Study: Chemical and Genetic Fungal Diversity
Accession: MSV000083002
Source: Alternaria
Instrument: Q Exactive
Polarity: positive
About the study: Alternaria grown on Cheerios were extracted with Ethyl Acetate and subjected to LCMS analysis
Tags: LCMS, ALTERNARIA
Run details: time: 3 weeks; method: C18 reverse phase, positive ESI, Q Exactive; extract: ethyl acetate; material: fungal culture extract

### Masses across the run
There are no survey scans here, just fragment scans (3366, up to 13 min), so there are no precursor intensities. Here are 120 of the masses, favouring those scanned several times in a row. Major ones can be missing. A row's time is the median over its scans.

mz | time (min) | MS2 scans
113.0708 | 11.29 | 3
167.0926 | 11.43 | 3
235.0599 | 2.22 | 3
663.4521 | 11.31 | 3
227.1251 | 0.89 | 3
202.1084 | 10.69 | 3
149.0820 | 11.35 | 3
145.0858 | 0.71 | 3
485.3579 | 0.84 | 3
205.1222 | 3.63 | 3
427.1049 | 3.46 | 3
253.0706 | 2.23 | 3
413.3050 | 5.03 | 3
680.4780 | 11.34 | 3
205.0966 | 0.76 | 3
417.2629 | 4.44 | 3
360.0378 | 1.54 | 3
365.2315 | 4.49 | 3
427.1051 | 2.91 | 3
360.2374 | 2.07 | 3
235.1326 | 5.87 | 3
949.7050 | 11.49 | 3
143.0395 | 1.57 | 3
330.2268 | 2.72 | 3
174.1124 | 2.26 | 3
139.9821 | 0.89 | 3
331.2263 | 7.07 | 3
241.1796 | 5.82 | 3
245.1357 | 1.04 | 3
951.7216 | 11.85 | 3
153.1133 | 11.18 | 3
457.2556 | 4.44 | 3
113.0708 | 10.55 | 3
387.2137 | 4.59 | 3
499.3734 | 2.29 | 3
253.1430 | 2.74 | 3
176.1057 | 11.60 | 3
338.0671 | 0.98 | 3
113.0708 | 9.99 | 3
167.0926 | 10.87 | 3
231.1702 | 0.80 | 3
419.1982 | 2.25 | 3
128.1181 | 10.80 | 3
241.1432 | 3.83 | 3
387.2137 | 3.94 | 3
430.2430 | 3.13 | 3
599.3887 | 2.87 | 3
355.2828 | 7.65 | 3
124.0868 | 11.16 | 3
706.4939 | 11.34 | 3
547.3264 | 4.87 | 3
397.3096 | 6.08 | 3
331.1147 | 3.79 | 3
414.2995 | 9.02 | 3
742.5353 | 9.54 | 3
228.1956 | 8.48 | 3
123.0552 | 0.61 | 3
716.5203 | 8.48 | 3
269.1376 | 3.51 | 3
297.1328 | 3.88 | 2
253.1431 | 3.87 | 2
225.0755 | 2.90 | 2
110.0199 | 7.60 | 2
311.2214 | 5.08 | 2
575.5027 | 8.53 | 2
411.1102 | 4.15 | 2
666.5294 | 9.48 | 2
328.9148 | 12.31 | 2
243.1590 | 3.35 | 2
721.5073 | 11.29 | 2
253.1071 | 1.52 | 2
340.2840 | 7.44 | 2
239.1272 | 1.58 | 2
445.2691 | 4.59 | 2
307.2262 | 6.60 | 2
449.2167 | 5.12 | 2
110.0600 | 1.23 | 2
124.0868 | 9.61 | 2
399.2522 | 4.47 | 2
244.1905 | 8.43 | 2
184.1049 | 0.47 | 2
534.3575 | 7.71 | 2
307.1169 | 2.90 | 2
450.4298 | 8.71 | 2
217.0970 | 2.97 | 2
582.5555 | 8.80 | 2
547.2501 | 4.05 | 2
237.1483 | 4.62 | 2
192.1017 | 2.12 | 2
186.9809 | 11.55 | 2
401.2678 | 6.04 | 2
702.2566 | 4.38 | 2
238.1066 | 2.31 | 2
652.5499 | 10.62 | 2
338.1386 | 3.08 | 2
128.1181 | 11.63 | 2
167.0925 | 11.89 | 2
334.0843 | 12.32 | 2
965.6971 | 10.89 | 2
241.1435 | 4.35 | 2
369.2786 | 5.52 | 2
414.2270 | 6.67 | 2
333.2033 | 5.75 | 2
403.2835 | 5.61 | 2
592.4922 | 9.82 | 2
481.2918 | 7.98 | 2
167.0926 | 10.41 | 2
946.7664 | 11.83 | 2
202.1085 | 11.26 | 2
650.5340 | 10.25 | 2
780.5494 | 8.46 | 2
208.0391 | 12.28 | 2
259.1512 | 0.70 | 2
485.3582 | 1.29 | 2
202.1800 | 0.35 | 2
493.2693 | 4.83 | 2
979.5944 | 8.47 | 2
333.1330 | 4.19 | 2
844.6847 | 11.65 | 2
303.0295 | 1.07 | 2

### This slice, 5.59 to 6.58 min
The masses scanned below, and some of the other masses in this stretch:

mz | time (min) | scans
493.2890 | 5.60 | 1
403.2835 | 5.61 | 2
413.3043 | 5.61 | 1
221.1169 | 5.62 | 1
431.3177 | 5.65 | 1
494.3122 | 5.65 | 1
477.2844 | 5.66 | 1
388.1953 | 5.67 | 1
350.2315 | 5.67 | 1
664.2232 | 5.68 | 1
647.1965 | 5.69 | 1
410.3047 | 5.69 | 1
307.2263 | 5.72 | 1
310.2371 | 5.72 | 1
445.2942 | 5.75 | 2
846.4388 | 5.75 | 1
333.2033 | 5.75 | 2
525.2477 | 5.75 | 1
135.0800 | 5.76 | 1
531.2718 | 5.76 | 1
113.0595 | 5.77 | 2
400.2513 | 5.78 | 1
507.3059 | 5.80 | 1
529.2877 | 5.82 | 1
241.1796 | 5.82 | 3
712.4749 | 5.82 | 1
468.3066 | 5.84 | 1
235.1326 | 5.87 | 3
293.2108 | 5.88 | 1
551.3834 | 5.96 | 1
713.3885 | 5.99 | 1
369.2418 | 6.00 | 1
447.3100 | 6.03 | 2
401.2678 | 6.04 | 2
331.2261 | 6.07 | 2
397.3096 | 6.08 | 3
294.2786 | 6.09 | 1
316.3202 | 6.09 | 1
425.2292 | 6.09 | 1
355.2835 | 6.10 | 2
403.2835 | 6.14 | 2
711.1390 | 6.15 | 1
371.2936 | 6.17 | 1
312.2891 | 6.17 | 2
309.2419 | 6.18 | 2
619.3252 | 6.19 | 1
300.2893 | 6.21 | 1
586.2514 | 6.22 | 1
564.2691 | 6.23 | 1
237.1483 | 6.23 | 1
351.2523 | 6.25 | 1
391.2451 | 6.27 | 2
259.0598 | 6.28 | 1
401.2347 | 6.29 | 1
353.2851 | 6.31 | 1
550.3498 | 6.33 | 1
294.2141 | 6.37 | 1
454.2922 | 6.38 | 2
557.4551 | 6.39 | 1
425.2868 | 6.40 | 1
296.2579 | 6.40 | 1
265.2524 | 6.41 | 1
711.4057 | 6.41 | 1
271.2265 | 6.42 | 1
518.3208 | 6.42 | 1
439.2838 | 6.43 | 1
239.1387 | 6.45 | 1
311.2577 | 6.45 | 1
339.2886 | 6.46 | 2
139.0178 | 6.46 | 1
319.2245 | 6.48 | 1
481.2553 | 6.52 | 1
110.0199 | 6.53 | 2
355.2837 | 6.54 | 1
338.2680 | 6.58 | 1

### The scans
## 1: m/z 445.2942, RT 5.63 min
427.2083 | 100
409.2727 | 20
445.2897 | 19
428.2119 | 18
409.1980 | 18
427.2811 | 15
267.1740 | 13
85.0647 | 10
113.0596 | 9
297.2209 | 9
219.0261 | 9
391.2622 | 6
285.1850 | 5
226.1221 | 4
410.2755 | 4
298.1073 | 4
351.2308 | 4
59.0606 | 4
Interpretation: Ion C27H41O5+, likely [M+H]+ of C27H40O5; structure open. Much of the strong signal is not assigned to this ion.

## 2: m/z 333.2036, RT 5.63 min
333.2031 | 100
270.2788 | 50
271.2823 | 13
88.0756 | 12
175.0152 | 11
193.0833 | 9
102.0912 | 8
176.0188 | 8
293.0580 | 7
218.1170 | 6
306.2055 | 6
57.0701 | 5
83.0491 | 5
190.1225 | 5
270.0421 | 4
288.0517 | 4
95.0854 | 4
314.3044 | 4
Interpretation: Composition C18H30NaO4+; not identified further. This ion alone may not settle the call.

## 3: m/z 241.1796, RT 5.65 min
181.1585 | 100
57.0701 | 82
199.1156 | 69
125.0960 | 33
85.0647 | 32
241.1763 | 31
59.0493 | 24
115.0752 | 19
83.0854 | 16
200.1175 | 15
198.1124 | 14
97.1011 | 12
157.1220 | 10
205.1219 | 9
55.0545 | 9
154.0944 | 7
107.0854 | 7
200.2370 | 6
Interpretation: Ion C14H25O3+, likely [M+H]+ of C14H24O3; structure open. Confidence 0.75.
Peak assignments:
  55.0545 = C4H7+
  57.0701 = C4H9+
  59.0493 = C3H7O+
  83.0854 = C6H11+
  85.0647 = C5H9O+
  97.1011 = C7H13+
  107.0854 = C8H11+
  115.0752 = C6H11O2+
  125.0960 = C8H13O+
  157.1220 = C9H17O2+ loss of C5H8O
  181.1585 = C12H21O+ loss of C2H4O2

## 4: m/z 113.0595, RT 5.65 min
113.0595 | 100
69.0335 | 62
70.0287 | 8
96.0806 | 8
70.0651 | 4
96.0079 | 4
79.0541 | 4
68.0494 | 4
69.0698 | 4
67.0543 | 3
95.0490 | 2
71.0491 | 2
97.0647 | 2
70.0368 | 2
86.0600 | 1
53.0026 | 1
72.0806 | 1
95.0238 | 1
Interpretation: [M+H-H2O]+ of C6H10O3; best candidate, uncertain: (Hydroxyethyl)methacrylate, C=C(C)C(=O)OCCO. Confidence 0.67.
Chance of each structure for C6H10O3 [M+H-H2O]+:
  (Hydroxyethyl)methacrylate, C=C(C)C(=O)OCCO: 0.67
  other: 0.33
Peak assignments:
  67.0543 = C5H7+ loss of CH2O2
  69.0335 = C4H5O+ loss of C2H4O
  69.0698 = C5H9+ loss of CO2
  113.0595 = C6H9O2+ (precursor)

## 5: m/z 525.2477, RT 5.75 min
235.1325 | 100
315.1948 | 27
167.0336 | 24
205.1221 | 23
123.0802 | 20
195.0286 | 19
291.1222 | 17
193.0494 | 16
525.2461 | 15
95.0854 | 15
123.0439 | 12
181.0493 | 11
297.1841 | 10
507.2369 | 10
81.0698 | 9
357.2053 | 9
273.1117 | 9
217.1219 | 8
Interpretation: Composition C30H37O8+; not identified further. Confidence 0.95.
Peak assignments:
  81.0698 = C6H9+
  95.0854 = C7H11+
  123.0439 = C7H7O2+
  123.0802 = C8H11O+
  167.0336 = C8H7O4+
  181.0493 = C9H9O4+
  193.0494 = C10H9O4+
  195.0286 = C9H7O5+
  205.1221 = C13H17O2+
  217.1219 = C14H17O2+
  235.1325 = C14H19O3+
  273.1117 = C16H17O4+
  291.1222 = C16H19O5+
  297.1841 = C20H25O2+
  315.1948 = C20H27O3+
  357.2053 = C22H29O4+
  507.2369 = C30H35O7+ loss of H2O
  525.2461 = C30H37O8+ (precursor)

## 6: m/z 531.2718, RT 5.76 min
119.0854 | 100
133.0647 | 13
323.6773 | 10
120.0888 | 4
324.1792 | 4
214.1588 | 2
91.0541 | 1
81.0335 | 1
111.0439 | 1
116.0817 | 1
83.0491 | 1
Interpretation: Best ion formula, uncertain: C28H44KO7+. This ion alone may not settle the call. Confidence 0.63.
Peak assignments:
  119.0854 = C9H11+
  133.0647 = C9H9O+

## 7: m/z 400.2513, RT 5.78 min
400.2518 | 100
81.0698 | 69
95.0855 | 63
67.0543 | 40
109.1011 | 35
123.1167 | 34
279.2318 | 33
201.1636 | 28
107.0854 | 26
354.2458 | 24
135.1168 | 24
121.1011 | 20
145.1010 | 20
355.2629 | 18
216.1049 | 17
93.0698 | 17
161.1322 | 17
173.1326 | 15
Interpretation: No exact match. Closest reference: FA 18:3 methyl ester ([M+H]+ 293.2475), shifted by +107.0041 (+C2H5NO2S). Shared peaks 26, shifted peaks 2. Ion C21H38NO4S+, neutral C21H37NO4S. The scaffold is a hypothesis.
Peak assignments:
  67.0543 = C5H7+
  81.0698 = C6H9+
  93.0698 = C7H9+
  95.0855 = C7H11+
  107.0854 = C8H11+
  109.1011 = C8H13+
  123.1167 = C9H15+
  135.1168 = C10H15+
  145.1010 = C11H13+
  161.1322 = C12H17+
  173.1326 = C13H17+
  216.1049 = C10H18NO2S+
  400.2518 = C21H38NO4S+ (precursor)

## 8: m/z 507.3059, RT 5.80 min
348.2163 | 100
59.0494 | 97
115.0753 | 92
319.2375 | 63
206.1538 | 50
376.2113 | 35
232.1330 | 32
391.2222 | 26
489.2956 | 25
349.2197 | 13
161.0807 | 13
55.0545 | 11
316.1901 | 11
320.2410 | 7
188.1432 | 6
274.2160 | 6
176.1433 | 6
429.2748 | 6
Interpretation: Ion C27H43N2O7+, likely [M+H]+ of C27H42N2O7; structure open. Confidence 0.93. Likely class: Carboxylic acids and derivatives.
Peak assignments:
  55.0545 = C4H7+
  59.0494 = C3H7O+
  115.0753 = C6H11O2+
  161.0807 = C7H13O4+
  176.1433 = C12H18N+
  188.1432 = C13H18N+
  206.1538 = C13H20NO+
  232.1330 = C14H18NO2+
  274.2160 = C18H28NO+
  316.1901 = C19H26NO3+
  319.2375 = C19H31N2O2+
  348.2163 = C20H30NO4+
  376.2113 = C21H30NO5+
  391.2222 = C21H31N2O5+
  429.2748 = C25H37N2O4+ loss of C2H6O3
  489.2956 = C27H41N2O6+ loss of H2O

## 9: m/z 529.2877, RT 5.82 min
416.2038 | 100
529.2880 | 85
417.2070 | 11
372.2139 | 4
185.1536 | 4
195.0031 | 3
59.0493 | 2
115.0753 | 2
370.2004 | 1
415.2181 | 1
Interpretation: Comes out with scan 8, and together they fit one molecule, C27H42N2O7, as [M+H]+ there and [M+Na]+ here. So this ion is probably C27H42N2NaO7+.
Peak assignments:
  416.2038 = C21H31NNaO6+
  529.2880 = C27H42N2NaO7+ (precursor)

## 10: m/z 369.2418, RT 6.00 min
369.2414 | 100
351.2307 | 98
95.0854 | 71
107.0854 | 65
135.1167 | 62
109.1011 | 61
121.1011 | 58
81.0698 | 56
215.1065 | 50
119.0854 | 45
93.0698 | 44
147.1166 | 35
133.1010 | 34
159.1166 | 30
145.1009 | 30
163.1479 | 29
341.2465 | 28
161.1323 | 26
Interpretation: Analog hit: terpestacin | CC1=CCC2(C)C(=O)C(O)=C(C(C)CO)C2CC=C(C)C(O)CCC(C)=CCC1 | [M+H-H2O]+ | delta -16.0313 | -CH4. 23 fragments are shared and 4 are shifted. Ion formula C24H33O3+. The formula is firmer than the structure.
Peak assignments:
  81.0698 = C6H9+
  93.0698 = C7H9+
  95.0854 = C7H11+
  107.0854 = C8H11+
  109.1011 = C8H13+
  119.0854 = C9H11+
  133.1010 = C10H13+
  135.1167 = C10H15+
  145.1009 = C11H13+
  147.1166 = C11H15+
  159.1166 = C12H15+
  161.1323 = C12H17+
  163.1479 = C12H19+
  215.1065 = C14H15O2+
  351.2307 = C24H31O2+ loss of H2O
  369.2414 = C24H33O3+ (precursor)

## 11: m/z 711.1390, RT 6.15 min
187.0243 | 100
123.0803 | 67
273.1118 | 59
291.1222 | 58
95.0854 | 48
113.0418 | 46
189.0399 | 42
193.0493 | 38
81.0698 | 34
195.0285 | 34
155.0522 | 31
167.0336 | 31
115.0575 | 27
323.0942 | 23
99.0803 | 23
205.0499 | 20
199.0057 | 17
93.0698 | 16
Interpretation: Low-mass fragments fit 123.0803 C8H11O+, 99.0803 C6H11O+, 95.0854 C7H11+, 93.0698 C7H9+, 81.0698 C6H9+. No formula scored well. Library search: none.

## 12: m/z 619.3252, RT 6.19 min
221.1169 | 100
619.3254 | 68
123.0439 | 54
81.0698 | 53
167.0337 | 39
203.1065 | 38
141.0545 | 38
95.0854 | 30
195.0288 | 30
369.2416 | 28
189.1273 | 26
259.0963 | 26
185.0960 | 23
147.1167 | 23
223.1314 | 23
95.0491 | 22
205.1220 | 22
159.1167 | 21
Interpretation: Formula C37H46O8 ([M+H]+), rings plus double bonds: 15. No structure assigned.
Peak assignments:
  81.0698 = C6H9+
  95.0491 = C6H7O+
  95.0854 = C7H11+
  123.0439 = C7H7O2+
  141.0545 = C7H9O3+
  147.1167 = C11H15+
  159.1167 = C12H15+
  167.0337 = C8H7O4+
  185.0960 = C13H13O+
  189.1273 = C13H17O+
  195.0288 = C9H7O5+
  203.1065 = C13H15O2+
  205.1220 = C13H17O2+
  221.1169 = C13H17O3+
  259.0963 = C15H15O4+
  369.2416 = C24H33O3+
  619.3254 = C37H47O8+ (precursor)

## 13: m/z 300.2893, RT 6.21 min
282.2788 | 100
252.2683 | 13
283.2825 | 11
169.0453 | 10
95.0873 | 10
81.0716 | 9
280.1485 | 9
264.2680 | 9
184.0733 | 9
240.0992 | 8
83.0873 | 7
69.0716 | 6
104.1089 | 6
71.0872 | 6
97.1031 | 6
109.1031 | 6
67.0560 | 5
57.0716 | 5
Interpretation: Composition C18H38NO2+; not identified further. Confidence 1.00.
Peak assignments:
  252.2683 = C17H34N+ loss of CH4O2
  264.2680 = C18H34N+ loss of 2 H2O
  282.2788 = C18H36NO+ loss of H2O

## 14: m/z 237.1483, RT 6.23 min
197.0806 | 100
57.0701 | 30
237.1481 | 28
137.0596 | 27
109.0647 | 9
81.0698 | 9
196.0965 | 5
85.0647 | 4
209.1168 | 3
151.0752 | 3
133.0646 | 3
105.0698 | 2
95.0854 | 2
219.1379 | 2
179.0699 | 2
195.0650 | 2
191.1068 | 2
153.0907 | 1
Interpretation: Composition C14H21O3+; not identified further. Much of the strong signal is not assigned to this ion.

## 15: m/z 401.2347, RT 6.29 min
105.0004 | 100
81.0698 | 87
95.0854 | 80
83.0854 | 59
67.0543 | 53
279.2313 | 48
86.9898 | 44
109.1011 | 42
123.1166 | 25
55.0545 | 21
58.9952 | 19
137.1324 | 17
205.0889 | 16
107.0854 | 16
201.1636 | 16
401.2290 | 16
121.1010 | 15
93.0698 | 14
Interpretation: Ion C21H37O5S+; neutral C21H36O5S, RDBE 4; structure open.
Peak assignments:
  55.0545 = C4H7+
  58.9952 = C2H3S+
  67.0543 = C5H7+
  81.0698 = C6H9+
  83.0854 = C6H11+
  86.9898 = C3H3OS+
  93.0698 = C7H9+
  95.0854 = C7H11+
  105.0004 = C3H5O2S+
  107.0854 = C8H11+
  109.1011 = C8H13+
  123.1166 = C9H15+
  137.1324 = C10H17+
  201.1636 = C15H21+
  205.0889 = C9H17O3S+
  279.2313 = C18H31O2+

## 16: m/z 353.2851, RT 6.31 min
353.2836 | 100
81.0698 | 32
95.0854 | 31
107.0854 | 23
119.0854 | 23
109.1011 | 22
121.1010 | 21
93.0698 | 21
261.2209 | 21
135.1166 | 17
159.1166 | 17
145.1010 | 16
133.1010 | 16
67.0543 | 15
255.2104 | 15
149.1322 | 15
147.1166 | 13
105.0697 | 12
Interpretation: Low-mass fragments fit 159.1166 C12H15+, 149.1322 C11H17+, 147.1166 C11H15+, 145.1010 C11H13+, 135.1166 C10H15+, 133.1010 C10H13+, 119.0854 C9H11+, 109.1011 C8H13+, 107.0854 C8H11+, 105.0697 C8H9+, 95.0854 C7H11+, 93.0698 C7H9+, 81.0698 C6H9+, 67.0543 C5H7+. No formula scored well. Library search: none.

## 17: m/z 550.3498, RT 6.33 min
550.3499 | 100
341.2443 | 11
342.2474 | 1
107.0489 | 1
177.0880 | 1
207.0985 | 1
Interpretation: Ion C32H49NNaO5+, likely [M+Na]+ of C32H49NO5; structure open. This ion alone may not settle the call. Confidence 0.82.
Peak assignments:
  107.0489 = C7H7O+
  177.0880 = C9H14NaO2+
  207.0985 = C10H16NaO3+
  341.2443 = C21H34NaO2+
  550.3499 = C32H49NNaO5+ (precursor)

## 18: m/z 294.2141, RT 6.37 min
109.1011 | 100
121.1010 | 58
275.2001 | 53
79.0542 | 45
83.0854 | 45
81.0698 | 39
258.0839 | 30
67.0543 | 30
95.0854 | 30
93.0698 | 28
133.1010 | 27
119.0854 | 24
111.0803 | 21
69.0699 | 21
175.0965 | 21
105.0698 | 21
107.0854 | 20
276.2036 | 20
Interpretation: Composition C18H29O3+; not identified further. What was isolated is the M+1 isotope of that ion. Confidence 0.95.

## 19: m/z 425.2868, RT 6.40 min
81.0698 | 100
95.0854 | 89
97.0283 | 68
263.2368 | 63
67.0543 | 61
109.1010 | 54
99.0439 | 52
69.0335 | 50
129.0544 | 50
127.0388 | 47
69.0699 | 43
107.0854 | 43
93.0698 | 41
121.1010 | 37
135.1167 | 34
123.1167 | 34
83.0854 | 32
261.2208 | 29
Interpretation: Composition C24H41O6+; not identified further. Confidence 1.00.
Peak assignments:
  67.0543 = C5H7+
  69.0335 = C4H5O+
  69.0699 = C5H9+
  81.0698 = C6H9+
  83.0854 = C6H11+
  93.0698 = C7H9+
  95.0854 = C7H11+
  97.0283 = C5H5O2+
  99.0439 = C5H7O2+
  107.0854 = C8H11+
  109.1010 = C8H13+
  123.1167 = C9H15+
  127.0388 = C6H7O3+
  129.0544 = C6H9O3+
  135.1167 = C10H15+
  261.2208 = C18H29O+
  263.2368 = C18H31O+

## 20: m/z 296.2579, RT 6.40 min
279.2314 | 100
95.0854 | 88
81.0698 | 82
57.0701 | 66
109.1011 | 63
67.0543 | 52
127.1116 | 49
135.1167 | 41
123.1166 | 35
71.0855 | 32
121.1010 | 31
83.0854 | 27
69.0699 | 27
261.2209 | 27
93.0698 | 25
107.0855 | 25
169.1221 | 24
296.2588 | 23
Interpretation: Composition C18H34NO2+; not identified further. Confidence 1.00.
Peak assignments:
  57.0701 = C4H9+
  67.0543 = C5H7+
  69.0699 = C5H9+
  71.0855 = C5H11+
  81.0698 = C6H9+
  83.0854 = C6H11+
  93.0698 = C7H9+
  95.0854 = C7H11+
  107.0855 = C8H11+
  109.1011 = C8H13+
  123.1166 = C9H15+
  127.1116 = C8H15O+
  135.1167 = C10H15+
  169.1221 = C10H17O2+
  261.2209 = C18H29O+ loss of H2O + NH3
  279.2314 = C18H31O2+ loss of NH3
  296.2588 = C18H34NO2+ (precursor)

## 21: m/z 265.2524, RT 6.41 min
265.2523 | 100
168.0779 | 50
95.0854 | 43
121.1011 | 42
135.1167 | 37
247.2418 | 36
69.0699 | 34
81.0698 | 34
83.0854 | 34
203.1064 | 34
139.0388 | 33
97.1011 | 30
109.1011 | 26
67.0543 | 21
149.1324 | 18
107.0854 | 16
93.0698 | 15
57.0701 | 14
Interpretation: Composition C18H33O+; not identified further. Confidence 1.00.
Peak assignments:
  57.0701 = C4H9+
  67.0543 = C5H7+
  69.0699 = C5H9+
  81.0698 = C6H9+
  83.0854 = C6H11+
  93.0698 = C7H9+
  95.0854 = C7H11+
  97.1011 = C7H13+
  107.0854 = C8H11+
  109.1011 = C8H13+
  135.1167 = C10H15+
  149.1324 = C11H17+
  247.2418 = C18H31+ loss of H2O
  265.2523 = C18H33O+ (precursor)

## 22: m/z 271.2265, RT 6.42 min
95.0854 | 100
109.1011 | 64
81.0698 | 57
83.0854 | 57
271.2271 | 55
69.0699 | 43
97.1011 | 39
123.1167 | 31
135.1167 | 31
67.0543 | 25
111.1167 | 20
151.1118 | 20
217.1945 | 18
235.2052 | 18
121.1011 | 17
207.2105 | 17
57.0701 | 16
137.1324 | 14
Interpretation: Level 3: related to FA 16:1, with +O (+15.9949 Da). 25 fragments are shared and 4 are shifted. Likely C16H30O3, observed as [M+H]+. Most simply an extra oxygen (hydroxylated or oxidized form), position undetermined. The formula is firmer than the structure.
Peak assignments:
  57.0701 = C4H9+
  67.0543 = C5H7+
  69.0699 = C5H9+
  81.0698 = C6H9+
  83.0854 = C6H11+
  95.0854 = C7H11+
  97.1011 = C7H13+
  109.1011 = C8H13+
  111.1167 = C8H15+
  123.1167 = C9H15+
  135.1167 = C10H15+
  137.1324 = C10H17+
  235.2052 = C16H27O+ loss of 2 H2O
  271.2271 = C16H31O3+ (precursor)

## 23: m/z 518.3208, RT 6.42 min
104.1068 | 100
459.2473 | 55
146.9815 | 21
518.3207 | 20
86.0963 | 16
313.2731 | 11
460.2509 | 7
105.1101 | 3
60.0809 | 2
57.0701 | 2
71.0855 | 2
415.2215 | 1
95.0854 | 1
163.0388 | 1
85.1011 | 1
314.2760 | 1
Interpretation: C24H50NO7P, seen as [M+Na]+: LPC 16:0. (lysophosphatidylcholine).
Peak assignments:
  57.0701 = C4H9+
  60.0809 = C3H10N+
  71.0855 = C5H11+
  86.0963 = C5H12N+
  95.0854 = C7H11+
  104.1068 = C5H14NO+
  146.9815 = C2H5NaO4P+
  313.2731 = C19H37O3+
  415.2215 = C19H37NaO6P+
  459.2473 = C21H41NaO7P+ loss of C3H9N
  518.3207 = C24H50NNaO7P+ (precursor)

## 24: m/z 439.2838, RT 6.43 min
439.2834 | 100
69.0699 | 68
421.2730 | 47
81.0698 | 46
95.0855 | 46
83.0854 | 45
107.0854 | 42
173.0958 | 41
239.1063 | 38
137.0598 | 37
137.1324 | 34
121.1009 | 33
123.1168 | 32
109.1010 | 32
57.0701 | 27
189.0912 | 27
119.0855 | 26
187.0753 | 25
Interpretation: Composition C28H39O4+; not identified further. Confidence 0.99.
Peak assignments:
  57.0701 = C4H9+
  69.0699 = C5H9+
  81.0698 = C6H9+
  83.0854 = C6H11+
  95.0855 = C7H11+
  107.0854 = C8H11+
  109.1010 = C8H13+
  119.0855 = C9H11+
  123.1168 = C9H15+
  137.0598 = C8H9O2+
  137.1324 = C10H17+
  173.0958 = C12H13O+
  187.0753 = C12H11O2+
  189.0912 = C12H13O2+
  239.1063 = C16H15O2+
  421.2730 = C28H37O3+ loss of H2O
  439.2834 = C28H39O4+ (precursor)

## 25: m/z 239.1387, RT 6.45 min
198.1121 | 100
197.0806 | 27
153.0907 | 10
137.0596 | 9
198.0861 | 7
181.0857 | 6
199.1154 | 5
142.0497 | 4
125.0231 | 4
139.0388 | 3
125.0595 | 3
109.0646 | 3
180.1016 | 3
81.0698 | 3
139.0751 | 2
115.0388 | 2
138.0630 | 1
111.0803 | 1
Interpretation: Best ion formula, uncertain: C12H19N2O3+. Confidence 0.87.
Peak assignments:
  125.0231 = C6H5O3+
  137.0596 = C8H9O2+
  142.0497 = C6H8NO3+ loss of C6H11N
  153.0907 = C9H13O2+ loss of C3H6N2O
  181.0857 = C10H13O3+ loss of C2H6N2
  198.1121 = C10H16NO3+ loss of C2H3N

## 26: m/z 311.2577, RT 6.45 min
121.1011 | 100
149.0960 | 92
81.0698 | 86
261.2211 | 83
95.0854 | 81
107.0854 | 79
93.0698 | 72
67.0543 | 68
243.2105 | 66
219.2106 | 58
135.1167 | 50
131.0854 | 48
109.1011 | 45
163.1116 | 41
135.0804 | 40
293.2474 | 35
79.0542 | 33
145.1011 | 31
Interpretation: Composition C19H35O3+; not identified further. Confidence 1.00.
Peak assignments:
  67.0543 = C5H7+
  79.0542 = C6H7+
  81.0698 = C6H9+
  93.0698 = C7H9+
  95.0854 = C7H11+
  107.0854 = C8H11+
  109.1011 = C8H13+
  131.0854 = C10H11+
  135.0804 = C9H11O+
  135.1167 = C10H15+
  145.1011 = C11H13+
  149.0960 = C10H13O+
  163.1116 = C11H15O+
  219.2106 = C16H27+ loss of C3H8O3
  243.2105 = C18H27+
  261.2211 = C18H29O+
  293.2474 = C19H33O2+ loss of H2O

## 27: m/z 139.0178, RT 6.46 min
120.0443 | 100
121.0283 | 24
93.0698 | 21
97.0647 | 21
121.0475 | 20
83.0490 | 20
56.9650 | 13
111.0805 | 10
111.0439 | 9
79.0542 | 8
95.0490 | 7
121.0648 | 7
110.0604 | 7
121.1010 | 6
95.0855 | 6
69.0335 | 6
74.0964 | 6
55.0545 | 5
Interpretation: Likely calcium adduct ion: CaC4H7N2O+. This scan alone may not settle the call. Confidence 0.77.

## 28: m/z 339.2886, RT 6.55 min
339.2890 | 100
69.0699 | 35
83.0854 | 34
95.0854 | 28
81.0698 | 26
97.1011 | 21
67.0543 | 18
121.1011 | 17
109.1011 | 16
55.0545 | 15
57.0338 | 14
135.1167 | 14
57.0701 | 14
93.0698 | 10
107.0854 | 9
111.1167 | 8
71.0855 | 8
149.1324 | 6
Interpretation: Composition C21H39O3+; not identified further. Confidence 1.00. Likely class: Glycerolipids.
Peak assignments:
  55.0545 = C4H7+
  57.0338 = C3H5O+
  57.0701 = C4H9+
  67.0543 = C5H7+
  69.0699 = C5H9+
  71.0855 = C5H11+
  81.0698 = C6H9+
  83.0854 = C6H11+
  93.0698 = C7H9+
  95.0854 = C7H11+
  97.1011 = C7H13+
  107.0854 = C8H11+
  109.1011 = C8H13+
  111.1167 = C8H15+
  135.1167 = C10H15+
  149.1324 = C11H17+
  339.2890 = C21H39O3+ (precursor)

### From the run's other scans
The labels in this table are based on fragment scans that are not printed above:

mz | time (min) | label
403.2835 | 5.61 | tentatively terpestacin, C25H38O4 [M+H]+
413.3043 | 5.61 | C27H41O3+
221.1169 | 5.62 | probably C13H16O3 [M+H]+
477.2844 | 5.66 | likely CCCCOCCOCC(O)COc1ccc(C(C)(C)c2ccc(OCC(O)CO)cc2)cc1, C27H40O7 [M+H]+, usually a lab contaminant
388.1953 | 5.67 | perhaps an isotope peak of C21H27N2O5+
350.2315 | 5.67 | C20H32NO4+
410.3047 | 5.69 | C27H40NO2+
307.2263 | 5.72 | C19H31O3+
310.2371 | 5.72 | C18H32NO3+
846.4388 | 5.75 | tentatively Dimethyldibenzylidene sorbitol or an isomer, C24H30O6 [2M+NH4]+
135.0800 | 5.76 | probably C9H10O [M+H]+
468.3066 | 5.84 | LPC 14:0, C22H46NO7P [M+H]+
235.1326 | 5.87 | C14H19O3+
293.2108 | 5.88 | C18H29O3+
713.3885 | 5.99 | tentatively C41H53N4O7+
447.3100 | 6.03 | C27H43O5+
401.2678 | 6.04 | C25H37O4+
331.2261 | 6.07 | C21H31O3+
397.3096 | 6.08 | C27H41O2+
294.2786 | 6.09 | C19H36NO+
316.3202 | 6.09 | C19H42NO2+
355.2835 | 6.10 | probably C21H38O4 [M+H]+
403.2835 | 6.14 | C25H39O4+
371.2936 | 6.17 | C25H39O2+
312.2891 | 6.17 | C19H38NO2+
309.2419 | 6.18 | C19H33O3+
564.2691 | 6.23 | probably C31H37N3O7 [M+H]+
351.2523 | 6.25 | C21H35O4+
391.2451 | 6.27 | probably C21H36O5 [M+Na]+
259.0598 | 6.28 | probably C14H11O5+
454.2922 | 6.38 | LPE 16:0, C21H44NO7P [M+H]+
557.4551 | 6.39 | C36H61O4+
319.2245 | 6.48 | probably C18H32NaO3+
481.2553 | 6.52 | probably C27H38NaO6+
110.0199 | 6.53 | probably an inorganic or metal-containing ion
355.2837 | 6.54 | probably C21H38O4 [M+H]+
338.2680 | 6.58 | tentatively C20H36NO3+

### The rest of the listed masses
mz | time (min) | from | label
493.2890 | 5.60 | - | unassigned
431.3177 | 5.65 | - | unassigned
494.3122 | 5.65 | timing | probably [M+NH4]+ of the molecule that gives 477.2844 (C27H40O7), usually a lab contaminant
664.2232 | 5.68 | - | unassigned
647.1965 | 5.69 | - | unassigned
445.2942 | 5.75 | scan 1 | probably C27H40O5 [M+H]+ (the spectrum may be mixed)
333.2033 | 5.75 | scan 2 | probably C18H30NaO4+
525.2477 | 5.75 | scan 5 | C30H37O8+
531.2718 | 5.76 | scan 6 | tentatively C28H44KO7+
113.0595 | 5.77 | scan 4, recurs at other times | tentatively (Hydroxyethyl)methacrylate, C6H10O3 [M+H-H2O]+, usually a lab contaminant (perhaps background, or a peak's tail)
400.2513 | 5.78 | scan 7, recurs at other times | probably C21H37NO4S [M+H]+ (perhaps background, or a peak's tail)
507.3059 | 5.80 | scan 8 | probably C27H42N2O7 [M+H]+
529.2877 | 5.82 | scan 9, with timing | probably [M+Na]+ of the molecule that gives 507.3059 (C27H42N2O7)
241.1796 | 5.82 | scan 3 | probably C14H24O3 [M+H]+
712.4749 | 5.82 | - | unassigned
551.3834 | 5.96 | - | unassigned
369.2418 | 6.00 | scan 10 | C24H33O3+
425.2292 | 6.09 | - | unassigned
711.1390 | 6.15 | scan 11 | unassigned
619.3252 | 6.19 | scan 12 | probably C37H46O8 [M+H]+
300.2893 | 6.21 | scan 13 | C18H38NO2+
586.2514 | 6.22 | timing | probably [M+Na]+ of the molecule that gives 564.2691 (C31H37N3O7)
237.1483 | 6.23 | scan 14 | probably C14H21O3+ (the spectrum may be mixed)
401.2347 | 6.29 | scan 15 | C21H37O5S+
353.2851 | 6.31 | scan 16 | unassigned
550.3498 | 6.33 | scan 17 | probably C32H49NO5 [M+Na]+
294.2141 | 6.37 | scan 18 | perhaps an isotope peak of C18H29O3+
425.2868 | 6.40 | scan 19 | C24H41O6+
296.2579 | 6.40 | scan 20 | C18H34NO2+
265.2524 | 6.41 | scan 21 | C18H33O+
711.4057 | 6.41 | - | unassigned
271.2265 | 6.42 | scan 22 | probably C16H30O3 [M+H]+
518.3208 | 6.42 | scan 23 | putatively LPC 16:0, C24H50NO7P [M+Na]+
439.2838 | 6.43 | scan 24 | C28H39O4+
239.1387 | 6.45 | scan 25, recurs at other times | tentatively C12H19N2O3+ (perhaps background, or a peak's tail)
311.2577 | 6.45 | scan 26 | C19H35O3+
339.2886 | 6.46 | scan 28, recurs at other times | C21H39O3+ (perhaps background, or a peak's tail)
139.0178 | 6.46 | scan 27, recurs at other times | probably a calcium adduct ion (perhaps background, or a peak's tail)

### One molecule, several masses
- At 5.66 min, 2 masses probably come from one molecule, likely CCCCOCCOCC(O)COc1ccc(C(C)(C)c2ccc(OCC(O)CO)cc2)cc1 (C27H40O7), usually a lab contaminant: 477.2844 [M+H]+ and 494.3122 [M+NH4]+.
- At 5.80 min, 2 masses probably come from one molecule, C27H42N2O7: 507.3059 [M+H]+ and 529.2877 [M+Na]+.
- At 6.23 min, 2 masses probably come from one molecule, C31H37N3O7: 564.2691 [M+H]+ and 586.2514 [M+Na]+.